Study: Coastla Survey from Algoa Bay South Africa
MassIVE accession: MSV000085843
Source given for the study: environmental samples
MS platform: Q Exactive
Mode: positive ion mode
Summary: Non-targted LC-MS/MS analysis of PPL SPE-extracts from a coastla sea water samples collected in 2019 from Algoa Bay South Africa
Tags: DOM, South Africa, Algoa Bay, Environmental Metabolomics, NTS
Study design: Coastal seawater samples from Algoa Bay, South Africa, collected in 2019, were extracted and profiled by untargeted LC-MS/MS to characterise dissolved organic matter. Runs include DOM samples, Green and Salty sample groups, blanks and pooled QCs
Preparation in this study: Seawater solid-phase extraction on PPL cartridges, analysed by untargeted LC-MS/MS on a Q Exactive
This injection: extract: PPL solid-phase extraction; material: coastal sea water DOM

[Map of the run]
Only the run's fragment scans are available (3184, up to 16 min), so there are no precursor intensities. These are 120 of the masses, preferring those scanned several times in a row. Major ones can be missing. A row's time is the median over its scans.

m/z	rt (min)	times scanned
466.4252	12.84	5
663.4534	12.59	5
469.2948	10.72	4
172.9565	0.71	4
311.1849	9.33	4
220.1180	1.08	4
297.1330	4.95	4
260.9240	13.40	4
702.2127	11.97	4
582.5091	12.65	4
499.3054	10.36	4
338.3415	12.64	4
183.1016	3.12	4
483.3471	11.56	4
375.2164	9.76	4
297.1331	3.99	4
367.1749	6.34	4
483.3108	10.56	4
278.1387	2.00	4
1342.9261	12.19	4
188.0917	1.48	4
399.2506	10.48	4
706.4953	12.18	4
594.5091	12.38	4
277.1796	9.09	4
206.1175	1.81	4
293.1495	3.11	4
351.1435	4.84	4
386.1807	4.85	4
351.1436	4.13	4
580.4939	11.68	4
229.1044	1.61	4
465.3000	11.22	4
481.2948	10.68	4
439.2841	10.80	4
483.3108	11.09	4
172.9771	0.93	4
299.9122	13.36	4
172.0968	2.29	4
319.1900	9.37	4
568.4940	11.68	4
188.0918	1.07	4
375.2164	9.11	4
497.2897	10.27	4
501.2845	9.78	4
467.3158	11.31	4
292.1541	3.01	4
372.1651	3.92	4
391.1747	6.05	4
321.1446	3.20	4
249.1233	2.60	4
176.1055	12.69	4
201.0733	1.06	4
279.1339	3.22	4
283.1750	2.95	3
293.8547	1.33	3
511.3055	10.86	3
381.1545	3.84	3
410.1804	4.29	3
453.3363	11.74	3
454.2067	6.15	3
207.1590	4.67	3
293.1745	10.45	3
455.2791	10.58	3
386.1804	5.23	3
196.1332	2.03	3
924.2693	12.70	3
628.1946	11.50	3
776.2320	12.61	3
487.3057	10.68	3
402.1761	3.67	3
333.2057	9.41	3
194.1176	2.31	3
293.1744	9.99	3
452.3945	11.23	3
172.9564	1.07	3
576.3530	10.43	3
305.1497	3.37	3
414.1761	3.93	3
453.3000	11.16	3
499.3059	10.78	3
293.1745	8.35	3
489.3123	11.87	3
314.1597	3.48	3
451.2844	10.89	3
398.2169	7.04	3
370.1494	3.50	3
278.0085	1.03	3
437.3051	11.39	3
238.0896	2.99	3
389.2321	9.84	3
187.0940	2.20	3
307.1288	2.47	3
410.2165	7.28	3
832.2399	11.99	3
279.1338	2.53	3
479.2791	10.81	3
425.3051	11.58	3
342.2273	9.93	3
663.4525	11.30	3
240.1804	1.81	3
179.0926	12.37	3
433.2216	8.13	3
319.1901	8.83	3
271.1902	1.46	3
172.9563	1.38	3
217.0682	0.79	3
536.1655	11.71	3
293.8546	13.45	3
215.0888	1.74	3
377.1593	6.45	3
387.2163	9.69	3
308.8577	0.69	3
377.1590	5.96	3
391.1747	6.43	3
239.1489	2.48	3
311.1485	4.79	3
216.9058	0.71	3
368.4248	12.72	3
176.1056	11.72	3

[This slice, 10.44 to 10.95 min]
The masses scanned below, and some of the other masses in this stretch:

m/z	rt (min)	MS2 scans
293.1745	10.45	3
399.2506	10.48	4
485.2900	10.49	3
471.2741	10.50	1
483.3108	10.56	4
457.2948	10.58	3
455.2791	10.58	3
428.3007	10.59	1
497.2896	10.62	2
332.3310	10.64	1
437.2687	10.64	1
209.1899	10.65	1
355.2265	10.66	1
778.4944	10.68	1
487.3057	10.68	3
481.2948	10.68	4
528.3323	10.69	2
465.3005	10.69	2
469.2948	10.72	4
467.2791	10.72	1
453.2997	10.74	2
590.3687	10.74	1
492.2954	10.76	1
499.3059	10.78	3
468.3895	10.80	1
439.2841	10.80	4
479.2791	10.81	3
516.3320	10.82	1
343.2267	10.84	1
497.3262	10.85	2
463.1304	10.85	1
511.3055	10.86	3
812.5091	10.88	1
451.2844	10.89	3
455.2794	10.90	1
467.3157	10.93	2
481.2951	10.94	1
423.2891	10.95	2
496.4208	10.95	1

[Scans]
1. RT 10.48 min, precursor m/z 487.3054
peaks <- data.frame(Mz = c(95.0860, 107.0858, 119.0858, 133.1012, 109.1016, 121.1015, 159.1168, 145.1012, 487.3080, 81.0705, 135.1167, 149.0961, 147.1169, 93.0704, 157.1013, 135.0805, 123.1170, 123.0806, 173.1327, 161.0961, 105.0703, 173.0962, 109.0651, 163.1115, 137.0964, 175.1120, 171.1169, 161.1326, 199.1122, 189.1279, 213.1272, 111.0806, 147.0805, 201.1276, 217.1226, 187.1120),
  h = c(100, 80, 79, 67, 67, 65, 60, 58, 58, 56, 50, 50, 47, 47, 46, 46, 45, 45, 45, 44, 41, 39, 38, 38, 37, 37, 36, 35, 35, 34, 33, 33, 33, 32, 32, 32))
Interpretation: Best ion formula, uncertain: C29H43O6+.
Peak formulas, by exact mass:
487.3080: C29H43O6+ (precursor)
217.1226: C14H17O2+
213.1272: C15H17O+
201.1276: C14H17O+
199.1122: C14H15O+
189.1279: C13H17O+
173.1327: C13H17+
171.1169: C13H15+
163.1115: C11H15O+
161.1326: C12H17+
147.1169: C11H15+
147.0805: C10H11O+
137.0964: C9H13O+
135.1167: C10H15+
123.1170: C9H15+
119.0858: C9H11+
111.0806: C7H11O+
109.1016: C8H13+
109.0651: C7H9O+
107.0858: C8H11+
105.0703: C8H9+
95.0860: C7H11+
93.0704: C7H9+
81.0705: C6H9+

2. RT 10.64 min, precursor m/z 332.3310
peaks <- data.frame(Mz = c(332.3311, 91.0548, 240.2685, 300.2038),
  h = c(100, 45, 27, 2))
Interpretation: The ion is C23H42N+.
Peak formulas, by exact mass:
332.3311: C23H42N+ (precursor)
240.2685: C16H34N+ loss of C7H8
91.0548: C7H7+

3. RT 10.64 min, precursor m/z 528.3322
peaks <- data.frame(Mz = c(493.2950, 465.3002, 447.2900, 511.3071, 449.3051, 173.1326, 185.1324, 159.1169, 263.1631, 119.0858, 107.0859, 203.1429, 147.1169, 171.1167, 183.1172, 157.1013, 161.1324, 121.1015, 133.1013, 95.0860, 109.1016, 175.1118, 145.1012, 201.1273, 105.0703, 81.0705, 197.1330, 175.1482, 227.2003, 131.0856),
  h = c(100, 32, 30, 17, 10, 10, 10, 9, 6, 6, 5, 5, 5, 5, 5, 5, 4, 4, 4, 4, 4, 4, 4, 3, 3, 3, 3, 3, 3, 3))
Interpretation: C31H46NO6+; most likely C31H42O6 as [M+NH4]+. No structure assigned.
Peak formulas, by exact mass:
511.3071: C31H43O6+ loss of NH3
493.2950: C31H41O5+ loss of H2O + NH3
465.3002: C30H41O4+ loss of CH5NO2
449.3051: C30H41O3+ loss of CH5NO3
447.2900: C30H39O3+
203.1429: C14H19O+
185.1324: C14H17+
183.1172: C14H15+
173.1326: C13H17+
171.1167: C13H15+
161.1324: C12H17+
147.1169: C11H15+
119.0858: C9H11+
109.1016: C8H13+
107.0859: C8H11+
95.0860: C7H11+

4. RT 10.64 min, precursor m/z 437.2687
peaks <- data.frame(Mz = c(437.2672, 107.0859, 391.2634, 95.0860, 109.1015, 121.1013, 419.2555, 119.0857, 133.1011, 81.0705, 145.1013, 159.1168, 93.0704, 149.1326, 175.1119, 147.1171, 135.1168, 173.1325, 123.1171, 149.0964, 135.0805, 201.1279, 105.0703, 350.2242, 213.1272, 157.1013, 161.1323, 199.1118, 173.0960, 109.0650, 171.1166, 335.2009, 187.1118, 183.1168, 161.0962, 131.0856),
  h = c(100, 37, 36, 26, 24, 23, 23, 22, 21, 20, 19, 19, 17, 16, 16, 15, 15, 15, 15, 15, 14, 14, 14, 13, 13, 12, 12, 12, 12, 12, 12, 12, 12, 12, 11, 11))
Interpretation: Best ion formula, uncertain: C28H37O4+.
Peak formulas, by exact mass:
437.2672: C28H37O4+ (precursor)
391.2634: C27H35O2+ loss of CH2O2
350.2242: C24H30O2+•
335.2009: C23H27O2+
213.1272: C15H17O+
201.1279: C14H17O+
199.1118: C14H15O+
183.1168: C14H15+
173.1325: C13H17+
171.1166: C13H15+
161.1323: C12H17+
149.1326: C11H17+
147.1171: C11H15+
135.1168: C10H15+
131.0856: C10H11+
123.1171: C9H15+
119.0857: C9H11+
109.1015: C8H13+
109.0650: C7H9O+
107.0859: C8H11+
105.0703: C8H9+
95.0860: C7H11+
93.0704: C7H9+
81.0705: C6H9+

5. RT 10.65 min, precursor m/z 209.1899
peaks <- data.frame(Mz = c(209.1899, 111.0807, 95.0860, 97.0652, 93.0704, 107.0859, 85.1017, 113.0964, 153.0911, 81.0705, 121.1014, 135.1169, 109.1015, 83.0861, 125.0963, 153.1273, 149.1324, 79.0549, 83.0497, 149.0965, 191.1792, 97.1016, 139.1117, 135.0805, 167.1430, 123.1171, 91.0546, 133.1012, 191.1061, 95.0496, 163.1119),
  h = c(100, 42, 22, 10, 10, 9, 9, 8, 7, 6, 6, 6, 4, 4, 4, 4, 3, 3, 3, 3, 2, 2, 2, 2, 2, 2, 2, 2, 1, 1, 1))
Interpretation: The ion is C14H25O+.
Peak formulas, by exact mass:
209.1899: C14H25O+ (precursor)
191.1792: C14H23+ loss of H2O
167.1430: C11H19O+ loss of C3H6
153.1273: C10H17O+ loss of C4H8
149.1324: C11H17+ loss of C3H8O
139.1117: C9H15O+ loss of C5H10
135.1169: C10H15+ loss of C4H10O
125.0963: C8H13O+ loss of C6H12
123.1171: C9H15+ loss of C5H10O
113.0964: C7H13O+ loss of C7H12
111.0807: C7H11O+ loss of C7H14
109.1015: C8H13+
107.0859: C8H11+
97.1016: C7H13+
97.0652: C6H9O+
95.0860: C7H11+
93.0704: C7H9+
85.1017: C6H13+
83.0861: C6H11+
83.0497: C5H7O+
81.0705: C6H9+
79.0549: C6H7+

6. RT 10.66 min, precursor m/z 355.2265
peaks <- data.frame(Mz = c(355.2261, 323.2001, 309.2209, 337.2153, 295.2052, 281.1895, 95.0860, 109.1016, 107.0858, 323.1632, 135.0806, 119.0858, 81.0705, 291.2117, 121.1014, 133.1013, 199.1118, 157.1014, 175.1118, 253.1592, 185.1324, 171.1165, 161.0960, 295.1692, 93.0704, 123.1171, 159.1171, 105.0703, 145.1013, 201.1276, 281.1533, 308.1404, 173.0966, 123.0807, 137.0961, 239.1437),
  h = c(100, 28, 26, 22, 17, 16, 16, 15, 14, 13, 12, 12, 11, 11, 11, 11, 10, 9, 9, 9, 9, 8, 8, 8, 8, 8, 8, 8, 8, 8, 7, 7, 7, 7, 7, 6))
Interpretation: The ion is C23H31O3+.
Peak formulas, by exact mass:
355.2261: C23H31O3+ (precursor)
323.2001: C22H27O2+ loss of CH4O
309.2209: C22H29O+ loss of CH2O2
295.2052: C21H27O+ loss of C2H4O2
295.1692: C20H23O2+ loss of C3H8O
291.2117: C22H27+ loss of CH2O2 + H2O
281.1895: C20H25O+ loss of C3H6O2
281.1533: C19H21O2+ loss of C4H10O
253.1592: C18H21O+
239.1437: C17H19O+
201.1276: C14H17O+
199.1118: C14H15O+
185.1324: C14H17+
171.1165: C13H15+
137.0961: C9H13O+
123.1171: C9H15+
119.0858: C9H11+
109.1016: C8H13+
107.0858: C8H11+
105.0703: C8H9+
95.0860: C7H11+
93.0704: C7H9+
81.0705: C6H9+

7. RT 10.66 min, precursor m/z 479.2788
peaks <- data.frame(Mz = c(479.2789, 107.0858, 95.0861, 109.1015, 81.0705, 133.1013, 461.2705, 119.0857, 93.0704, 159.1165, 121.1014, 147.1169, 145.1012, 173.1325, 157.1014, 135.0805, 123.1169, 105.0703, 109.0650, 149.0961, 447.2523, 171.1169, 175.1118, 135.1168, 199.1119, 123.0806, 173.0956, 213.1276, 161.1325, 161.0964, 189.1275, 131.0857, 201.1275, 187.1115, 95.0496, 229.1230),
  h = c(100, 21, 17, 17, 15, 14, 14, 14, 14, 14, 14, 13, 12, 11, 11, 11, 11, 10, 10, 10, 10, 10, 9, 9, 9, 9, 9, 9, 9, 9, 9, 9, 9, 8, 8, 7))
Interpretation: Best ion formula, uncertain: C30H39O5+.
Peak formulas, by exact mass:
479.2789: C30H39O5+ (precursor)
461.2705: C30H37O4+ loss of H2O
447.2523: C29H35O4+ loss of CH4O
229.1230: C15H17O2+
213.1276: C15H17O+
201.1275: C14H17O+
199.1119: C14H15O+
189.1275: C13H17O+
173.1325: C13H17+
171.1169: C13H15+
161.1325: C12H17+
147.1169: C11H15+
135.1168: C10H15+
131.0857: C10H11+
123.1169: C9H15+
119.0857: C9H11+
109.1015: C8H13+
109.0650: C7H9O+
107.0858: C8H11+
105.0703: C8H9+
95.0861: C7H11+
95.0496: C6H7O+
93.0704: C7H9+
81.0705: C6H9+

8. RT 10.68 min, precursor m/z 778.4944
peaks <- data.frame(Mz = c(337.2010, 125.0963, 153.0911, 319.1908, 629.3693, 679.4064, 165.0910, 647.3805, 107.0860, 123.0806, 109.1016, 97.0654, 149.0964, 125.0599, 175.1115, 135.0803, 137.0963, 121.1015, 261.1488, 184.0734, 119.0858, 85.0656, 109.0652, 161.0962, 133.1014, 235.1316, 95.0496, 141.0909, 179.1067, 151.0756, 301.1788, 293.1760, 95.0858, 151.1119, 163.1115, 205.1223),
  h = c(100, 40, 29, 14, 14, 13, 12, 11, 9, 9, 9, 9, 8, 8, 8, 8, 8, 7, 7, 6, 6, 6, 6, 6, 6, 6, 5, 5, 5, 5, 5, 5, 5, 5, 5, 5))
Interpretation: By mass alone: 153.0911 C9H13O2+, 151.0756 C9H11O2+, 141.0909 C8H13O2+, 137.0963 C9H13O+, 125.0963 C8H13O+, 125.0599 C7H9O2+, 119.0858 C9H11+, 109.1016 C8H13+, 109.0652 C7H9O+, 107.0860 C8H11+, 97.0654 C6H9O+, 95.0496 C6H7O+.

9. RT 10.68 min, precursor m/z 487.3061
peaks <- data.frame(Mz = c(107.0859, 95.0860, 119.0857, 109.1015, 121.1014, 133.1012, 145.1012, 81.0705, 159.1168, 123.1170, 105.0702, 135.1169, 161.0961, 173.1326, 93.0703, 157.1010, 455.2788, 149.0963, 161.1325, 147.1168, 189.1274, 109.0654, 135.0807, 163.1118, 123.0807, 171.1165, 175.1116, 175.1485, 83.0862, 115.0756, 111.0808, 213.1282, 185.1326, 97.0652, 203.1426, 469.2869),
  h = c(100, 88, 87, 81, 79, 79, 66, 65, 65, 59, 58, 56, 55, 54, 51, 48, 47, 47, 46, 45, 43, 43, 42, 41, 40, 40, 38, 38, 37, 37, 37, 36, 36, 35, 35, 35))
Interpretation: Best ion formula, uncertain: C29H43O6+.
Peak formulas, by exact mass:
455.2788: C28H39O5+ loss of CH4O
213.1282: C15H17O+
203.1426: C14H19O+
189.1274: C13H17O+
185.1326: C14H17+
175.1485: C13H19+
173.1326: C13H17+
171.1165: C13H15+
163.1118: C11H15O+
161.1325: C12H17+
147.1168: C11H15+
135.1169: C10H15+
123.1170: C9H15+
119.0857: C9H11+
115.0756: C6H11O2+
111.0808: C7H11O+
109.1015: C8H13+
109.0654: C7H9O+
107.0859: C8H11+
105.0702: C8H9+
97.0652: C6H9O+
95.0860: C7H11+
93.0703: C7H9+
83.0862: C6H11+
81.0705: C6H9+

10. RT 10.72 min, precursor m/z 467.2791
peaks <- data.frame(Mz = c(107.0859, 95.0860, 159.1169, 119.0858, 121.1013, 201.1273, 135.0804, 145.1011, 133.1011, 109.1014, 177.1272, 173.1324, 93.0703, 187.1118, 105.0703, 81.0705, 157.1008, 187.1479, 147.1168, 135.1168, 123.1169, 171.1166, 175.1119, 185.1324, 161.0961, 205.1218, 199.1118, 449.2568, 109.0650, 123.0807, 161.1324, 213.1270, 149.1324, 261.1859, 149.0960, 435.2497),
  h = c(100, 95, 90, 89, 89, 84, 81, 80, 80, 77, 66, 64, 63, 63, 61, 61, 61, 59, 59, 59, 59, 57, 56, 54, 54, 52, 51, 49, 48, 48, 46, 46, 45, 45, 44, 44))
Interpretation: The ion is C29H39O5+.
Peak formulas, by exact mass:
261.1859: C17H25O2+
213.1270: C15H17O+
205.1218: C13H17O2+
201.1273: C14H17O+
199.1118: C14H15O+
187.1479: C14H19+
185.1324: C14H17+
177.1272: C12H17O+
173.1324: C13H17+
171.1166: C13H15+
161.1324: C12H17+
149.1324: C11H17+
147.1168: C11H15+
135.1168: C10H15+
123.1169: C9H15+
119.0858: C9H11+
109.1014: C8H13+
109.0650: C7H9O+
107.0859: C8H11+
105.0703: C8H9+
95.0860: C7H11+
93.0703: C7H9+
81.0705: C6H9+

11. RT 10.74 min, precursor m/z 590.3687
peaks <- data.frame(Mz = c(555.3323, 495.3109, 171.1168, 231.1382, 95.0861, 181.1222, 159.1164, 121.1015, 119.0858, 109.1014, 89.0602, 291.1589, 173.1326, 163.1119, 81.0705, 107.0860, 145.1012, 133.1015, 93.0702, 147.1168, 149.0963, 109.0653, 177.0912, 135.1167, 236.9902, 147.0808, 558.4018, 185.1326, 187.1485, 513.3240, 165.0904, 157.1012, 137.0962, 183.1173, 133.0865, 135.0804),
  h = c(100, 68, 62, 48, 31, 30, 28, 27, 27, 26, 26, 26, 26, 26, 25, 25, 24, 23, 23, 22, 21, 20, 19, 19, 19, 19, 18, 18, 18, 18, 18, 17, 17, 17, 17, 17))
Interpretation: Best ion formula, uncertain: C33H52NO8+.
Peak formulas, by exact mass:
555.3323: C33H47O7+ loss of H2O + NH3
495.3109: C31H43O5+
291.1589: C17H23O4+
231.1382: C15H19O2+
187.1485: C14H19+
185.1326: C14H17+
183.1173: C14H15+
181.1222: C11H17O2+
177.0912: C11H13O2+
173.1326: C13H17+
171.1168: C13H15+
165.0904: C10H13O2+
163.1119: C11H15O+
147.1168: C11H15+
147.0808: C10H11O+
137.0962: C9H13O+
135.1167: C10H15+
119.0858: C9H11+
109.1014: C8H13+
109.0653: C7H9O+
107.0860: C8H11+
95.0861: C7H11+
93.0702: C7H9+
81.0705: C6H9+

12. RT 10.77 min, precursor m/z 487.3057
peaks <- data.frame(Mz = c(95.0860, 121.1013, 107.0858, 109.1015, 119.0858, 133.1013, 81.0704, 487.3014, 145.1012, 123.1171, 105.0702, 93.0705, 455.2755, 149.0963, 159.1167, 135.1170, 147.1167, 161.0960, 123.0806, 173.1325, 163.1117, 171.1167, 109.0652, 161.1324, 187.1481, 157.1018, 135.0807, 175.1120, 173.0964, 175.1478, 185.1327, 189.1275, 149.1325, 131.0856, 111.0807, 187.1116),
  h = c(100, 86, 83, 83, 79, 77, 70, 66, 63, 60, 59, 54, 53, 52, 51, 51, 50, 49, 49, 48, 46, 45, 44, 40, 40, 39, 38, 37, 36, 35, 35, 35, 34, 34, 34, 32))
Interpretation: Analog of Alisol C monoacetate (CC(=O)OC(CC(C)C1=C2CC(O)C3C4(C)CCC(=O)C(C)(C)C4CCC3(C)C2(C)CC1=O)C1OC1(C)C); mass difference -42.0470, -C3H6. Ion C29H43O6+, neutral C29H42O6. Treat the relationship as a lead only.
Peak formulas, by exact mass:
487.3014: C29H43O6+ (precursor)
187.1481: C14H19+
185.1327: C14H17+
173.1325: C13H17+
171.1167: C13H15+
163.1117: C11H15O+
161.1324: C12H17+
149.1325: C11H17+
147.1167: C11H15+
135.1170: C10H15+
131.0856: C10H11+
123.1171: C9H15+
119.0858: C9H11+
109.1015: C8H13+
109.0652: C7H9O+
107.0858: C8H11+
105.0702: C8H9+
95.0860: C7H11+
93.0705: C7H9+
81.0704: C6H9+

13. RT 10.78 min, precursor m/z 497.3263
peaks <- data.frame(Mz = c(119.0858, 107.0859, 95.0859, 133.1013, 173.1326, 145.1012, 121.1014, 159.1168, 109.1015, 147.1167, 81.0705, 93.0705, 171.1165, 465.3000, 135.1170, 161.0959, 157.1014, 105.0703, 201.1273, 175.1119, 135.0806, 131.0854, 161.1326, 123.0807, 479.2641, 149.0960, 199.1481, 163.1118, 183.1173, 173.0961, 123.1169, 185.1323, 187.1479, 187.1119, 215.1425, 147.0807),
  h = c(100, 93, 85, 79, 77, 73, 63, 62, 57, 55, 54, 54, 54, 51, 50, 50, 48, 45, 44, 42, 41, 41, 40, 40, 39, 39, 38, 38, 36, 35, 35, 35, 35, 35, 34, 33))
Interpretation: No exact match. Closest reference: a known compound, C#CCOC(=O)C1(C)CCC2(C)CCC3(C)C(=C2C1)CC(=O)C1C2(C)CCC(OC(C)=O)C(C)(C)C2CCC13C ([M+H]+ 551.3731), shifted by -54.0470 (-C4H6). So [M+H]+ of C31H44O5. The formula is firmer than the structure.
Peak formulas, by exact mass:
215.1425: C15H19O+
199.1481: C15H19+
187.1479: C14H19+
185.1323: C14H17+
173.1326: C13H17+
171.1165: C13H15+
163.1118: C11H15O+
161.1326: C12H17+
147.1167: C11H15+
135.1170: C10H15+
131.0854: C10H11+
123.1169: C9H15+
119.0858: C9H11+
109.1015: C8H13+
107.0859: C8H11+
105.0703: C8H9+
95.0859: C7H11+
93.0705: C7H9+
81.0705: C6H9+

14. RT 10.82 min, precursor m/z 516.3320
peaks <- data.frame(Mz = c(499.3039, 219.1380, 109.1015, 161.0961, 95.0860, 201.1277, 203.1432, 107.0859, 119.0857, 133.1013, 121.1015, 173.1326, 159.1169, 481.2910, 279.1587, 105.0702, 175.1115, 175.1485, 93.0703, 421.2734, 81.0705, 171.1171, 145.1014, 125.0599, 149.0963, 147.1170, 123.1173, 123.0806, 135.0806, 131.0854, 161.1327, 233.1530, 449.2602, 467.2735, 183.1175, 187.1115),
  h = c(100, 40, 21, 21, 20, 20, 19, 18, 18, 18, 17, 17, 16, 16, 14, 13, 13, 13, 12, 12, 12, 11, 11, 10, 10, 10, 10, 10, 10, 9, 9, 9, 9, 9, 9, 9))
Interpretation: Best ion formula, uncertain: C30H46NO6+.
Peak formulas, by exact mass:
421.2734: C28H37O3+
279.1587: C16H23O4+
233.1530: C15H21O2+
219.1380: C14H19O2+
203.1432: C14H19O+
201.1277: C14H17O+
183.1175: C14H15+
175.1485: C13H19+
173.1326: C13H17+
171.1171: C13H15+
161.1327: C12H17+
147.1170: C11H15+
131.0854: C10H11+
125.0599: C7H9O2+
123.1173: C9H15+
119.0857: C9H11+
109.1015: C8H13+
107.0859: C8H11+
105.0702: C8H9+
95.0860: C7H11+
93.0703: C7H9+
81.0705: C6H9+

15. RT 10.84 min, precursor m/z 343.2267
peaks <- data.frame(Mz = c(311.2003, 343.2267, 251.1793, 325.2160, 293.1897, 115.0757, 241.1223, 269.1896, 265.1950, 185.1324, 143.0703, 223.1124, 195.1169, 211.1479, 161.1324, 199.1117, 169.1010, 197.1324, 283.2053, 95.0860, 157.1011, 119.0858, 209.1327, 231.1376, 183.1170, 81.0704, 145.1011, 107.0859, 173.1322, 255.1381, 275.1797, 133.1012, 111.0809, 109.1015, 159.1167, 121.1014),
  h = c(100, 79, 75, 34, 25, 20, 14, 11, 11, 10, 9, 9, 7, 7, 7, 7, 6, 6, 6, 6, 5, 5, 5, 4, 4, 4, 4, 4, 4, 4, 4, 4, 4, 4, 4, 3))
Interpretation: The ion is C22H31O3+.
Peak formulas, by exact mass:
343.2267: C22H31O3+ (precursor)
325.2160: C22H29O2+ loss of H2O
311.2003: C21H27O2+ loss of CH4O
293.1897: C21H25O+
283.2053: C20H27O+ loss of C2H4O2
275.1797: C21H23+
269.1896: C19H25O+ loss of C3H6O2
265.1950: C20H25+ loss of C2H6O3
255.1381: C17H19O2+ loss of C5H12O
251.1793: C19H23+ loss of C3H8O3
241.1223: C16H17O2+
231.1376: C15H19O2+
211.1479: C16H19+
209.1327: C16H17+
199.1117: C14H15O+
197.1324: C15H17+
195.1169: C15H15+
185.1324: C14H17+
183.1170: C14H15+
173.1322: C13H17+
169.1010: C13H13+
161.1324: C12H17+
143.0703: C7H11O3+
119.0858: C9H11+
115.0757: C6H11O2+
107.0859: C8H11+
95.0860: C7H11+
81.0704: C6H9+

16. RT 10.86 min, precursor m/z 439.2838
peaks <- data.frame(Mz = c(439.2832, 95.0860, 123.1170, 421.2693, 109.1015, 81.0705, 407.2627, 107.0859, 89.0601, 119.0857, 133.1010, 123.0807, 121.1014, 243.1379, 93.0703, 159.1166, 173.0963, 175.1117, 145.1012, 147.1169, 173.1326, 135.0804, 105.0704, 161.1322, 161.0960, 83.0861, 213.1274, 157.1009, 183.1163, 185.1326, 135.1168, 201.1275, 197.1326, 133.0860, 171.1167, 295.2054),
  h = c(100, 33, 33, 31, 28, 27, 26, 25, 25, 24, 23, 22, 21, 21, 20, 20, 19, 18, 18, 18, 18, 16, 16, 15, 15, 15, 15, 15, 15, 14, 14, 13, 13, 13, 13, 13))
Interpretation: The ion is C28H39O4+.
Peak formulas, by exact mass:
439.2832: C28H39O4+ (precursor)
295.2054: C21H27O+
243.1379: C16H19O2+
213.1274: C15H17O+
201.1275: C14H17O+
197.1326: C15H17+
185.1326: C14H17+
183.1163: C14H15+
173.1326: C13H17+
171.1167: C13H15+
161.1322: C12H17+
147.1169: C11H15+
135.1168: C10H15+
123.1170: C9H15+
119.0857: C9H11+
109.1015: C8H13+
107.0859: C8H11+
105.0704: C8H9+
95.0860: C7H11+
93.0703: C7H9+
83.0861: C6H11+
81.0705: C6H9+

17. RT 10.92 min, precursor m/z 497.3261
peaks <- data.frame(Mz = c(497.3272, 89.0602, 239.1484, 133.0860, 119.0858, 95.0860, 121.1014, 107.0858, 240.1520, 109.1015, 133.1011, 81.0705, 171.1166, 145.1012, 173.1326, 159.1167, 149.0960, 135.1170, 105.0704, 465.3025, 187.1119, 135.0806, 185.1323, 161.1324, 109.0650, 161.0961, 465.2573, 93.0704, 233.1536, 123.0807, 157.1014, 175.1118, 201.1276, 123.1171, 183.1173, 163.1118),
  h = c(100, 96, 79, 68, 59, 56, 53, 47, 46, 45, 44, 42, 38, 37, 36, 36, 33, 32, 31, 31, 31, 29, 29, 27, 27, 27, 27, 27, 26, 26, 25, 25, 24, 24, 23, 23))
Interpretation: Best ion formula, uncertain: C31H45O5+.
Peak formulas, by exact mass:
497.3272: C31H45O5+ (precursor)
240.1520: C17H20O+•
233.1536: C15H21O2+
201.1276: C14H17O+
185.1323: C14H17+
183.1173: C14H15+
173.1326: C13H17+
171.1166: C13H15+
163.1118: C11H15O+
161.1324: C12H17+
135.1170: C10H15+
123.1171: C9H15+
119.0858: C9H11+
109.1015: C8H13+
109.0650: C7H9O+
107.0858: C8H11+
105.0704: C8H9+
95.0860: C7H11+
93.0704: C7H9+
81.0705: C6H9+

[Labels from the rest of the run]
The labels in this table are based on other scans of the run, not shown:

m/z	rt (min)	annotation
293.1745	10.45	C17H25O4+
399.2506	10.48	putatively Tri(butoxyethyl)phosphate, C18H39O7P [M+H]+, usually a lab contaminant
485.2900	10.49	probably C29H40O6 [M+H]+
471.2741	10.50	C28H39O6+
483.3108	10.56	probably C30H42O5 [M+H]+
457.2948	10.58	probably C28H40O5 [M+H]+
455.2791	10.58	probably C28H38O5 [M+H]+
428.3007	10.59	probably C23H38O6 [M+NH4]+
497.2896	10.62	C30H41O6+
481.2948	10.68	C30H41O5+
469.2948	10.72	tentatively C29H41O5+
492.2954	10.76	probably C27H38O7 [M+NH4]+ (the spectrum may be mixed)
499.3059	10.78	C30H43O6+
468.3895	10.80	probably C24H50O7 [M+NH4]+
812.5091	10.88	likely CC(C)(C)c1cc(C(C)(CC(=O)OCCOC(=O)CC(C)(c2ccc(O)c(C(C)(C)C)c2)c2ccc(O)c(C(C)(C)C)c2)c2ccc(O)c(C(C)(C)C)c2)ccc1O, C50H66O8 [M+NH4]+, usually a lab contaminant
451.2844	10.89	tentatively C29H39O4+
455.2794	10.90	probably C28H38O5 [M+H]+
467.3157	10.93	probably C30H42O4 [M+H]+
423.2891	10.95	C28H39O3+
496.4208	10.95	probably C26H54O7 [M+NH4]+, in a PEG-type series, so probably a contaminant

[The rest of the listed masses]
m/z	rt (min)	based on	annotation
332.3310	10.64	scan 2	C23H42N+
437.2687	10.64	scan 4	tentatively C28H37O4+
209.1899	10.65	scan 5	C14H25O+
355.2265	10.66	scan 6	C23H31O3+
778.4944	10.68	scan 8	unlabelled
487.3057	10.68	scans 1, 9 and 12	tentatively C29H43O6+
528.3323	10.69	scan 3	probably C31H42O6 [M+NH4]+
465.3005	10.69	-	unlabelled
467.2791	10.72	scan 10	C29H39O5+
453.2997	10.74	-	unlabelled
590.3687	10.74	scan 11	tentatively C33H52NO8+
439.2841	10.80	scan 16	C28H39O4+
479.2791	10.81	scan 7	tentatively C30H39O5+
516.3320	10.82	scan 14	tentatively C30H46NO6+
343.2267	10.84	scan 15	C22H31O3+
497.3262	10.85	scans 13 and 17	probably C31H44O5 [M+H]+
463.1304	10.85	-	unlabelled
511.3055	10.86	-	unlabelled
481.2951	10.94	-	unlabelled